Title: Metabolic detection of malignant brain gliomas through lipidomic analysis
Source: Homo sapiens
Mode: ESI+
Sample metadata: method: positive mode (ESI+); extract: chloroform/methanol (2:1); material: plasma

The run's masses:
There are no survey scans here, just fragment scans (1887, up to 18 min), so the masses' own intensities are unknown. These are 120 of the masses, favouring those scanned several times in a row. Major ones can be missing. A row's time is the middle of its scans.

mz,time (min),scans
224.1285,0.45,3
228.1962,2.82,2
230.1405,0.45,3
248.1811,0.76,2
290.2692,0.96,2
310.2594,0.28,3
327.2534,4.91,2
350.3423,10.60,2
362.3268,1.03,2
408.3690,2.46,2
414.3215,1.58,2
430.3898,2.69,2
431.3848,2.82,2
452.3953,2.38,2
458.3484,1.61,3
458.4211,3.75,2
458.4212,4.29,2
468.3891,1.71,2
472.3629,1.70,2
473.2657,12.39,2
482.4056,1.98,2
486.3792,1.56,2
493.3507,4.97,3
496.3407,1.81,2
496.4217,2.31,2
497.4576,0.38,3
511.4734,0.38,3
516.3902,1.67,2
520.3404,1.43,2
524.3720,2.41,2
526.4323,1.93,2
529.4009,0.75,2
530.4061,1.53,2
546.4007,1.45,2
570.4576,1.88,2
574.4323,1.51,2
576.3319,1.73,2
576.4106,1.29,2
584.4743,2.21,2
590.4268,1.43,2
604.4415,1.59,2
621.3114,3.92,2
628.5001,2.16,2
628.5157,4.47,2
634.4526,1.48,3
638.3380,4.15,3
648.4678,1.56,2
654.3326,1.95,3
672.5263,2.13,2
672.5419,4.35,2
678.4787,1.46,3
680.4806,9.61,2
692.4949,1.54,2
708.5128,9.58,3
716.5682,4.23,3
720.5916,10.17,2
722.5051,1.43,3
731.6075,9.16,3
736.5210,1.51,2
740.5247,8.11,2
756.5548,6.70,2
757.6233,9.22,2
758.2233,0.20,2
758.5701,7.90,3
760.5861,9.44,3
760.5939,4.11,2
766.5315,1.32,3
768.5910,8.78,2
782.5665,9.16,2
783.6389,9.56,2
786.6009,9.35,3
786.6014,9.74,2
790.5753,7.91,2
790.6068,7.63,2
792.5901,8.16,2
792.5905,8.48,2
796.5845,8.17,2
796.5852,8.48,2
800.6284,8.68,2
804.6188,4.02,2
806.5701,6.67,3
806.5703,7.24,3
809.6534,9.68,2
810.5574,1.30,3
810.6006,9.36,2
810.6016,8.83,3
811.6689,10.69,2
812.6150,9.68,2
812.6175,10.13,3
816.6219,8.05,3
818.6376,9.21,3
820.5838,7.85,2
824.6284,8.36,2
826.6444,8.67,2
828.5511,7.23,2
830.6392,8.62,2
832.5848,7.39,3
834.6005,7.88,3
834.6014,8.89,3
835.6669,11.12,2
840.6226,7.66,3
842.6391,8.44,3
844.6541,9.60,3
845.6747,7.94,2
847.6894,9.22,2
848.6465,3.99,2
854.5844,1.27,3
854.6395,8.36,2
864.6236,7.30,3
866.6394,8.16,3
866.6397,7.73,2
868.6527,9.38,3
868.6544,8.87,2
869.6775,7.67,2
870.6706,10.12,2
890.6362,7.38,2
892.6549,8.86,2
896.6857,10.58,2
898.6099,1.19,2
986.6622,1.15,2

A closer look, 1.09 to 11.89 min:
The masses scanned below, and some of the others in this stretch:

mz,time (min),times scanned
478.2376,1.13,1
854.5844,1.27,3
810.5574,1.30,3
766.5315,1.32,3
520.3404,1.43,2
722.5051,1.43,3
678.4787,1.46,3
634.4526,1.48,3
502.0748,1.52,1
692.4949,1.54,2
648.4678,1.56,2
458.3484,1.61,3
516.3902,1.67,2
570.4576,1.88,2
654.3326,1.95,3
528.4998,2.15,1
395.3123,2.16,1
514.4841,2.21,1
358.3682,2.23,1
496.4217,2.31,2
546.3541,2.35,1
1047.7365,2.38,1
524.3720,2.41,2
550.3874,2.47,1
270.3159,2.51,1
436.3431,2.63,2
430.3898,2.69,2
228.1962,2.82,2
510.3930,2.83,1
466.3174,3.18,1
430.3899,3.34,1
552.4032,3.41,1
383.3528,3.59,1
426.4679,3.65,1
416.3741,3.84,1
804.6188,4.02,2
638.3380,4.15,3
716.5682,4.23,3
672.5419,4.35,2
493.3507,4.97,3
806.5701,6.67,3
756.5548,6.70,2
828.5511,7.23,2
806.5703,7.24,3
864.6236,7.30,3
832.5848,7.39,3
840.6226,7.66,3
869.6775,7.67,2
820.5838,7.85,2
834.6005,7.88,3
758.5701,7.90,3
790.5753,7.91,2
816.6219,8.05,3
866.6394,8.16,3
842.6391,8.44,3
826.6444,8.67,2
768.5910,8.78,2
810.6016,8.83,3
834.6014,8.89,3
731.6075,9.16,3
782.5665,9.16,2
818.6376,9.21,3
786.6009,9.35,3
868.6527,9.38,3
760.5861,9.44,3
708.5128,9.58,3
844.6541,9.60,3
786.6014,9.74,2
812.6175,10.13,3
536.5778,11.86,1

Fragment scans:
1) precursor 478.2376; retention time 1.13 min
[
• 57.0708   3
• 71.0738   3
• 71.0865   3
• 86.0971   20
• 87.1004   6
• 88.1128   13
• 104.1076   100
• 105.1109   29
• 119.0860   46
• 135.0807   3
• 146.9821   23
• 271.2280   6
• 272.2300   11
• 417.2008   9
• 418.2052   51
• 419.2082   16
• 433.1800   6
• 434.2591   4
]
By mass alone: 119.0860 C9H11+, 104.1076 C5H14NO+, 88.1128 C5H14N+, 86.0971 C5H12N+. Possible markers: 104.1076 (choline), 86.0971 (leucine or isoleucine immonium).

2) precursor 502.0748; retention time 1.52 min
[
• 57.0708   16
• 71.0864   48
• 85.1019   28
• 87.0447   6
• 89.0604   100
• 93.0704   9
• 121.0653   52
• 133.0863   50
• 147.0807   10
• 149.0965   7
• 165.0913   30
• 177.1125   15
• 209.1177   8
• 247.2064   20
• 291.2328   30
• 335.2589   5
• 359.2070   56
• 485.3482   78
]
By mass alone: 149.0965 C10H13O+, 133.0863 C6H13O3+, 121.0653 C8H9O+, 93.0704 C7H9+, 89.0604 C4H9O2+, 87.0447 C4H7O2+, 85.1019 C6H13+, 71.0864 C5H11+. Possible markers: 133.0863 (polyethylene glycol unit), 89.0604 (polyethylene glycol unit).

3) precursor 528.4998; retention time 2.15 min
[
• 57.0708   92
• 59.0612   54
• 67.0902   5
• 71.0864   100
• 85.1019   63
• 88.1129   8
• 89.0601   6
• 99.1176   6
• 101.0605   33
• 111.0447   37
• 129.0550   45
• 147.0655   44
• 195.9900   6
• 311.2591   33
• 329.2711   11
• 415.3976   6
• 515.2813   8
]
The ion is C32H66NO4+. Confidence 0.95. Likely class: Fatty Acyls.
Peak assignments: m/z 57.0708 C4H9+; m/z 71.0864 C5H11+; m/z 85.1019 C6H13+; m/z 99.1176 C7H15+; m/z 101.0605 C5H9O2+; m/z 111.0447 C6H7O2+; m/z 129.0550 C6H9O3+; m/z 147.0655 C6H11O4+; m/z 329.2711 C19H37O4+

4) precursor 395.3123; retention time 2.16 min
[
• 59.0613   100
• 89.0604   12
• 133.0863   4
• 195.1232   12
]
The ion is C19H43N2O6+. This ion alone may not settle the call. Confidence 0.93.
Peak assignments: m/z 59.0613 C2H7N2+; m/z 89.0604 C4H9O2+; m/z 195.1232 C8H19O5+

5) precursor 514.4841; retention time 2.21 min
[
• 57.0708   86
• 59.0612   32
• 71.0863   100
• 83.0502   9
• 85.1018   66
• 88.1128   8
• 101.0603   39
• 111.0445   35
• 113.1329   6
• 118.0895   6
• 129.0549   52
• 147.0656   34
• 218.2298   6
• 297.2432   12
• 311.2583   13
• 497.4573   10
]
The ion is C31H64NO4+. Confidence 1.00. Likely class: Fatty Acyls.
Peak assignments: m/z 57.0708 C4H9+; m/z 71.0863 C5H11+; m/z 83.0502 C5H7O+; m/z 85.1018 C6H13+; m/z 101.0603 C5H9O2+; m/z 111.0445 C6H7O2+; m/z 113.1329 C8H17+; m/z 129.0549 C6H9O3+; m/z 147.0656 C6H11O4+; m/z 497.4573 C31H61O4+ (NH3 lost)

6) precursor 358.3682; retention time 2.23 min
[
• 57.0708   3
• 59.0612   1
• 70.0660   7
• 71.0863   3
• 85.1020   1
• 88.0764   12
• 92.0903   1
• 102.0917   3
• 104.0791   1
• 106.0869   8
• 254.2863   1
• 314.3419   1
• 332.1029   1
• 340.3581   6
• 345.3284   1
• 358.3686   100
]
The ion is C22H48NO2+. Confidence 1.00.
Peak assignments: m/z 57.0708 C4H9+; m/z 71.0863 C5H11+; m/z 85.1020 C6H13+; m/z 254.2863 C17H36N+; m/z 340.3581 C22H46NO+ (H2O lost); m/z 358.3686 C22H48NO2+ (precursor)

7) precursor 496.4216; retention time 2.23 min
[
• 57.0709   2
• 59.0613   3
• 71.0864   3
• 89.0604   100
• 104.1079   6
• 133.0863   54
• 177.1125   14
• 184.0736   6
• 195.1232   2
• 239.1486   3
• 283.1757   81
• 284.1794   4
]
C26H58NO7+; most likely C26H54O7 as [M+NH4]+. No structure assigned. Confidence 0.91. Likely class: Organooxygen compounds.
Peak assignments: m/z 283.1757 C12H27O7+

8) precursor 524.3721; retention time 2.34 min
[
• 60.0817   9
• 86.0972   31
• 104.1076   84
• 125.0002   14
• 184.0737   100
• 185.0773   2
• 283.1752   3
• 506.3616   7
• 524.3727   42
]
LPC 18:0, C26H54NO7P, [M+H]+; lysophosphatidylcholine by its class-specific fragments.
Peak assignments: m/z 60.0817 C3H10N+; m/z 86.0972 C5H12N+; m/z 104.1076 C5H14NO+; m/z 125.0002 C2H6O4P+; m/z 184.0737 C5H15NO4P+; m/z 506.3616 C26H53NO6P+ (H2O lost); m/z 524.3727 C26H55NO7P+ (precursor)

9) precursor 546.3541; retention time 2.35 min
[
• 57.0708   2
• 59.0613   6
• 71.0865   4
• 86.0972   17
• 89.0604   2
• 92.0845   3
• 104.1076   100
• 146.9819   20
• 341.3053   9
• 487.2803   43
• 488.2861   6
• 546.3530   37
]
Elutes with scan 8, and the two masses fit one molecule, C26H54NO7P, as [M+H]+ there and [M+Na]+ here. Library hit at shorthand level: LPC 18:0 | C26H54NO7P | [M+Na]+.
Peak assignments: m/z 57.0708 C4H9+; m/z 71.0865 C5H11+; m/z 86.0972 C5H12N+; m/z 104.1076 C5H14NO+; m/z 146.9819 C2H5NaO4P+; m/z 546.3530 C26H54NNaO7P+ (precursor)

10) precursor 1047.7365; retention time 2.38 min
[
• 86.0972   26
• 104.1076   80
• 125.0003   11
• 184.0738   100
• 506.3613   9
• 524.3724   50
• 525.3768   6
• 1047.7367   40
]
Elutes with scan 8, and together they fit one molecule, C26H54NO7P, as [M+H]+ there and [2M+H]+ here. The ion is then C52H109N2O14P2+.
Peak assignments: m/z 86.0972 C5H12N+; m/z 104.1076 C5H14NO+; m/z 125.0003 C2H6O4P+; m/z 184.0738 C5H15NO4P+; m/z 1047.7367 C52H109N2O14P2+ (precursor)

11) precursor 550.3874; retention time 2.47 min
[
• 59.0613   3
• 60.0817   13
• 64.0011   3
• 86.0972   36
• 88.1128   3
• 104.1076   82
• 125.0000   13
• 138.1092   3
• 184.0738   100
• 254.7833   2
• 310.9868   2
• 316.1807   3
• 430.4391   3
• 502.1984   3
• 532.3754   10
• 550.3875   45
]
Fragments are those of a lysophosphatidylcholine. Mass fits LPC 20:1, C28H56NO7P, as [M+H]+. The chain is known only by its carbons and double bonds.
Peak assignments: m/z 60.0817 C3H10N+; m/z 86.0972 C5H12N+; m/z 104.1076 C5H14NO+; m/z 125.0000 C2H6O4P+; m/z 184.0738 C5H15NO4P+; m/z 550.3875 C28H57NO7P+ (precursor)

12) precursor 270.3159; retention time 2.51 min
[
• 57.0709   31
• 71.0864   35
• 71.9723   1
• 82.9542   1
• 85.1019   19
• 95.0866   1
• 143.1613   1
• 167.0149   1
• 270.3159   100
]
The ion is C18H40N+. Confidence 1.00. Likely class: Organonitrogen compounds.
Peak assignments: m/z 57.0709 C4H9+; m/z 71.0864 C5H11+; m/z 85.1019 C6H13+; m/z 270.3159 C18H40N+ (precursor)

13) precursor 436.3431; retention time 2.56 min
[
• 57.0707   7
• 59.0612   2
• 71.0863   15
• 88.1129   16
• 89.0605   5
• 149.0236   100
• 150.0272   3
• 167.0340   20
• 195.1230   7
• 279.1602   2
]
C26H46NO4+; most likely C26H42O4 as [M+NH4]+. No structure assigned. Confidence 0.91. Likely class: Benzene and substituted derivatives.
Peak assignments: m/z 57.0707 C4H9+; m/z 71.0863 C5H11+; m/z 149.0236 C8H5O3+; m/z 167.0340 C8H7O4+
Chance of each structure for C26H42O4 [M+NH4]+: 0.11 Dinonyl phthalate, CCCCCCCCCOC(=O)c1ccccc1C(=O)OCCCCCCCCC; 0.05 Octyl decyl phthalate, CCCCCCCCCCOC(=O)c1ccccc1C(=O)OCCCCCCCC; 0.04 1-O-heptyl 2-O-undecyl benzene-1,2-dicarboxylate, CCCCCCCCCCCOC(=O)c1ccccc1C(=O)OCCCCCCC; 0.03 bis(2-ethylheptyl) benzene-1,2-dicarboxylate, CCCCCC(CC)COC(=O)c1ccccc1C(=O)OCC(CC)CCCCC; 0.77 other

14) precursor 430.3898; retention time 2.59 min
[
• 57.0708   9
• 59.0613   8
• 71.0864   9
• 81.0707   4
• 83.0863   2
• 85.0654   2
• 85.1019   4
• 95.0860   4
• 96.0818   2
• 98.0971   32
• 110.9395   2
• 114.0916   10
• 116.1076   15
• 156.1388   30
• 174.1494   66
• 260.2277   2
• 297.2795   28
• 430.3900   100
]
C25H52NO4+; most likely C25H51NO4 as [M+H]+. No structure assigned. Confidence 0.97. Likely class: Fatty Acyls.
Peak assignments: m/z 57.0708 C4H9+; m/z 71.0864 C5H11+; m/z 81.0707 C6H9+; m/z 85.1019 C6H13+; m/z 95.0860 C7H11+; m/z 98.0971 C6H12N+; m/z 114.0916 C6H12NO+; m/z 116.1076 C6H14NO+; m/z 156.1388 C9H18NO+; m/z 174.1494 C9H20NO2+; m/z 297.2795 C19H37O2+; m/z 430.3900 C25H52NO4+ (precursor)
Chance of each structure for C25H51NO4 [M+H]+: 0.19 CCCCCCCCCCCCCCCC(=O)OC(C)CN(CC(C)O)CC(C)O (in silico); 0.81 other

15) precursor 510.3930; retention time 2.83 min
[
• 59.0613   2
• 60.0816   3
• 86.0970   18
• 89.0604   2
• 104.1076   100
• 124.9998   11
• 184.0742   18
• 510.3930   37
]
LPC O-18:0, C26H56NO6P, [M+H]+ (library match). Compound class: ether lysophosphatidylcholine.
Peak assignments: m/z 60.0816 C3H10N+; m/z 86.0970 C5H12N+; m/z 104.1076 C5H14NO+; m/z 124.9998 C2H6O4P+; m/z 184.0742 C5H15NO4P+; m/z 510.3930 C26H57NO6P+ (precursor)

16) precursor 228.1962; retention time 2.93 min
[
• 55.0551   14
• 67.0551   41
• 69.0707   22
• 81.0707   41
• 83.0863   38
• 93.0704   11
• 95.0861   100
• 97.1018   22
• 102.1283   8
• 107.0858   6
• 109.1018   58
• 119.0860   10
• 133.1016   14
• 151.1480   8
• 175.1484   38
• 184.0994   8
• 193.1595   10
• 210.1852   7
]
The ion is C13H26NO2+. Confidence 1.00.
Peak assignments: m/z 55.0551 C4H7+; m/z 67.0551 C5H7+; m/z 69.0707 C5H9+; m/z 81.0707 C6H9+; m/z 83.0863 C6H11+; m/z 93.0704 C7H9+; m/z 95.0861 C7H11+; m/z 97.1018 C7H13+; m/z 102.1283 C6H16N+; m/z 107.0858 C8H11+; m/z 109.1018 C8H13+; m/z 119.0860 C9H11+; m/z 133.1016 C10H13+; m/z 151.1480 C11H19+ (C2H7NO2 lost); m/z 175.1484 C13H19+ (2 H2O + NH3 lost); m/z 193.1595 C13H21O+ (H2O + NH3 lost)

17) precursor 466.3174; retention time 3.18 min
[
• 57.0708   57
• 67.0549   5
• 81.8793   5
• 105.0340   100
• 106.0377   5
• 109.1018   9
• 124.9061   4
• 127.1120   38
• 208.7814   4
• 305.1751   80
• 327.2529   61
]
C26H44NO6+; most likely C26H40O6 as [M+NH4]+. No structure assigned. Confidence 0.99. Likely class: Benzene and substituted derivatives.
Peak assignments: m/z 57.0708 C4H9+; m/z 67.0549 C5H7+; m/z 105.0340 C7H5O+; m/z 109.1018 C8H13+; m/z 127.1120 C8H15O+
Chance of each structure for C26H40O6 [M+NH4]+: 0.49 2,3-di(octanoyloxy)propyl benzoate, CCCCCCCC(=O)OCC(COC(=O)c1ccccc1)OC(=O)CCCCCCC; 0.04 CCCCCCCC(=O)OCC(COC(=O)CCCCCCC)OC(=O)c1ccccc1 (in silico); 0.47 other

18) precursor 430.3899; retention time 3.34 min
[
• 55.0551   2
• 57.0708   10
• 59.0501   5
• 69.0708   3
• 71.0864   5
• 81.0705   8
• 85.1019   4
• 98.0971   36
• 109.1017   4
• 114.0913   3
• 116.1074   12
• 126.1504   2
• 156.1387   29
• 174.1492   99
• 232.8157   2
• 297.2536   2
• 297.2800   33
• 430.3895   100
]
The ion is C25H52NO4+. Confidence 0.99. Likely class: Fatty Acyls.
Peak assignments: m/z 57.0708 C4H9+; m/z 59.0501 C3H7O+; m/z 71.0864 C5H11+; m/z 81.0705 C6H9+; m/z 98.0971 C6H12N+; m/z 116.1074 C6H14NO+; m/z 156.1387 C9H18NO+; m/z 174.1492 C9H20NO2+; m/z 297.2800 C19H37O2+; m/z 430.3895 C25H52NO4+ (precursor)

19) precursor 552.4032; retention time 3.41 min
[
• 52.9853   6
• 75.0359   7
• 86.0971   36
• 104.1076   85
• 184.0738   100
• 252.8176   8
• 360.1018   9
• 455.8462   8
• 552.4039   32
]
LPC 20:0, C28H58NO7P, [M+H]+; lysophosphatidylcholine by its class-specific fragments.
Peak assignments: m/z 86.0971 C5H12N+; m/z 104.1076 C5H14NO+; m/z 184.0738 C5H15NO4P+; m/z 552.4039 C28H59NO7P+ (precursor)

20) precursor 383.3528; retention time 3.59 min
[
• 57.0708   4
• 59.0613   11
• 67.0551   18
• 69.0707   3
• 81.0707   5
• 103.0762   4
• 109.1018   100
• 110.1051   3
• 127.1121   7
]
The ion is C24H47O3+. Confidence 1.00. Likely class: Fatty Acyls.
Peak assignments: m/z 57.0708 C4H9+; m/z 67.0551 C5H7+; m/z 81.0707 C6H9+; m/z 109.1018 C8H13+; m/z 127.1121 C8H15O+

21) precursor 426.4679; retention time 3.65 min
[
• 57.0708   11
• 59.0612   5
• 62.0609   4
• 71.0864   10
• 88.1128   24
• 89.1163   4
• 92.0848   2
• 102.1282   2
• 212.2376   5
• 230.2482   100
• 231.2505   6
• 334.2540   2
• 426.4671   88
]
The ion is C28H60NO+. Confidence 0.94.
Peak assignments: m/z 57.0708 C4H9+; m/z 71.0864 C5H11+; m/z 88.1128 C5H14N+; m/z 212.2376 C14H30N+; m/z 230.2482 C14H32NO+; m/z 426.4671 C28H60NO+ (precursor)

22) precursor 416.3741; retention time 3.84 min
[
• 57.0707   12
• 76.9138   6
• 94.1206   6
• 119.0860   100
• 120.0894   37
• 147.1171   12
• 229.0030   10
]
Best ion formula, uncertain: C24H50NO4+. Confidence 0.51.
Peak assignments: m/z 57.0707 C4H9+; m/z 119.0860 C9H11+; m/z 147.1171 C11H15+

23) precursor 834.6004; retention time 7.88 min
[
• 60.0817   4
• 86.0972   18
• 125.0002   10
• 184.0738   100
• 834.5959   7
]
Probably PC 40:6, C48H84NO8P, as [M+H]+. This scan alone may not settle the call. Confidence 0.87.
Peak assignments: m/z 60.0817 C3H10N+; m/z 86.0972 C5H12N+; m/z 125.0002 C2H6O4P+; m/z 184.0738 C5H15NO4P+; m/z 834.5959 C48H85NO8P+ (precursor)

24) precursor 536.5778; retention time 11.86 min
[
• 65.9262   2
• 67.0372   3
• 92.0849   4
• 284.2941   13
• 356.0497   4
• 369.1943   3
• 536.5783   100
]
The ion is C36H74NO+. This scan alone may not settle the call.

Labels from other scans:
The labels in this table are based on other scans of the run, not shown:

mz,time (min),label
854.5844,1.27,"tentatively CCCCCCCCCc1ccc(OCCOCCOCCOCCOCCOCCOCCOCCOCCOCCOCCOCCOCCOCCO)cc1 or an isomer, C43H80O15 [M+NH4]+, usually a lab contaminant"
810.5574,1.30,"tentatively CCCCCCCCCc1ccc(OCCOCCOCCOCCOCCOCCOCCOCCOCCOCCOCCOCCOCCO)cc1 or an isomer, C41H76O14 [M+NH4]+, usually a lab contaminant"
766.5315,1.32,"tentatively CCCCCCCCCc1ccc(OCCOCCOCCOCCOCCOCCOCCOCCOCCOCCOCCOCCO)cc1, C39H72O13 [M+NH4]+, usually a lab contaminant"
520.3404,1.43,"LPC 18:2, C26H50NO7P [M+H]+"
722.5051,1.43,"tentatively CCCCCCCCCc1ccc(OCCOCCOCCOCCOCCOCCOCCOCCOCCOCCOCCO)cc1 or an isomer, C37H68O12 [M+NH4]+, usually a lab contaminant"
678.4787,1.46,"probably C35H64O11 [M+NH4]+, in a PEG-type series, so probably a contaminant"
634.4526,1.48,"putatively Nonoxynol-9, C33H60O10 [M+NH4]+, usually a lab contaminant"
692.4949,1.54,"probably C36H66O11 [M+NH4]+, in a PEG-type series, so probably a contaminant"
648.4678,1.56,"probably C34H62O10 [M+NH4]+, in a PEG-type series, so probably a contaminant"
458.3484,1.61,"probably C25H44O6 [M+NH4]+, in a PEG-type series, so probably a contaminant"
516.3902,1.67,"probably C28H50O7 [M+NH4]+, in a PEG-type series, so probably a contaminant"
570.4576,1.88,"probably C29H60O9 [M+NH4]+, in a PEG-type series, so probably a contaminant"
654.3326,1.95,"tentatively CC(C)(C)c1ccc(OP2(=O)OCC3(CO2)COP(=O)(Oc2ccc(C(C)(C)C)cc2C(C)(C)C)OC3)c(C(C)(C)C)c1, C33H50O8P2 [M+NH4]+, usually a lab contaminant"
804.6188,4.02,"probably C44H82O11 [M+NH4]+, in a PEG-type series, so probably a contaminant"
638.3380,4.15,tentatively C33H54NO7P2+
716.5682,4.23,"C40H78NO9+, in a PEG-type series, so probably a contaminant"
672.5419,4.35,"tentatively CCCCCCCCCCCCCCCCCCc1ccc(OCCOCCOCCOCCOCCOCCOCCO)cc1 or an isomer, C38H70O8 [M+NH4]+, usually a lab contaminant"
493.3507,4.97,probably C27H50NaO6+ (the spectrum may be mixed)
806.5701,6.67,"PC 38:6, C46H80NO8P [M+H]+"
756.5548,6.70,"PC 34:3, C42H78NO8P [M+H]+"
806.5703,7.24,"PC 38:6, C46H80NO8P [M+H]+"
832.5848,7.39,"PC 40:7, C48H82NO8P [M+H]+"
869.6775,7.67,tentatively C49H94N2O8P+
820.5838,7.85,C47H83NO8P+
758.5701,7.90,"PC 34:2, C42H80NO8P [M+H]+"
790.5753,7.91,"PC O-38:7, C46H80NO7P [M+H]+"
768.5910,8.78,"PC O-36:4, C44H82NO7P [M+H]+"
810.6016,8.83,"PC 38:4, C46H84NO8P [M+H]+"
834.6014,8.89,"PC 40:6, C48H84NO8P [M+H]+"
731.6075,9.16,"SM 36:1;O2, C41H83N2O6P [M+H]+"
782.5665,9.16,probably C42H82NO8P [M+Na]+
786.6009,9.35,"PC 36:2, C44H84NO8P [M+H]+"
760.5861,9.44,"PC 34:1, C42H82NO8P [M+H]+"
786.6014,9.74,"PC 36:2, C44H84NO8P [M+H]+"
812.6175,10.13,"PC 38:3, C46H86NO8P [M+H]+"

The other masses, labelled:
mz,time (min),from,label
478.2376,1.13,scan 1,unlabelled
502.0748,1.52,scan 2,unlabelled
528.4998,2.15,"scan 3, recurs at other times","C32H66NO4+ (perhaps background, or a peak's tail)"
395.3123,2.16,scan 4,probably C19H43N2O6+
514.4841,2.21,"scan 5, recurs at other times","C31H64NO4+ (perhaps background, or a peak's tail)"
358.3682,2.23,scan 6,C22H48NO2+
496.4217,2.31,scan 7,"probably C26H54O7 [M+NH4]+, in a PEG-type series, so probably a contaminant"
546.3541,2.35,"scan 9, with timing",probably [M+Na]+ of the molecule that gives 524.3720 (LPC 18:0)
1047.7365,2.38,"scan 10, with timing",probably [2M+H]+ of the molecule that gives 524.3720 (LPC 18:0)
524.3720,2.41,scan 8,"LPC 18:0, C26H54NO7P [M+H]+"
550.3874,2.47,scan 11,"LPC 20:1, C28H56NO7P [M+H]+"
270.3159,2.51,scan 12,C18H40N+
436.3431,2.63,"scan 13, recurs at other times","probably C26H42O4 [M+NH4]+ (perhaps background, or a peak's tail)"
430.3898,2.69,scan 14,probably C25H51NO4 [M+H]+
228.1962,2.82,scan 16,C13H26NO2+
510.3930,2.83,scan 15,"putatively LPC O-18:0, C26H56NO6P [M+H]+"
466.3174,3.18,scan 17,probably C26H40O6 [M+NH4]+
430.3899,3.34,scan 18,C25H52NO4+
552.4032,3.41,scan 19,"LPC 20:0, C28H58NO7P [M+H]+"
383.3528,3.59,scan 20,C24H47O3+
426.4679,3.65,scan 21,C28H60NO+
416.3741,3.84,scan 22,tentatively C24H50NO4+
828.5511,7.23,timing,probably [M+Na]+ of the molecule that gives 806.5703 (PC 38:6)
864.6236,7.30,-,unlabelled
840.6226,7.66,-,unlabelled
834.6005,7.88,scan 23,"likely PC 40:6, C48H84NO8P [M+H]+"
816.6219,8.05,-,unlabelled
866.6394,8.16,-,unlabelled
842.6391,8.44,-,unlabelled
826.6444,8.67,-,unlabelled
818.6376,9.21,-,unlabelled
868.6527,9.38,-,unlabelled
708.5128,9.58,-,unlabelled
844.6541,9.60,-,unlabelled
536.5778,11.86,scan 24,probably C36H74NO+

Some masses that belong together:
- At 2.41 min, 3 masses probably come from one molecule, LPC 18:0 (C26H54NO7P): 524.3720 [M+H]+, 546.3541 [M+Na]+ and 1047.7365 [2M+H]+.
- At 7.24 min, 2 masses probably come from one molecule, PC 38:6 (C46H80NO8P): 806.5703 [M+H]+ and 828.5511 [M+Na]+.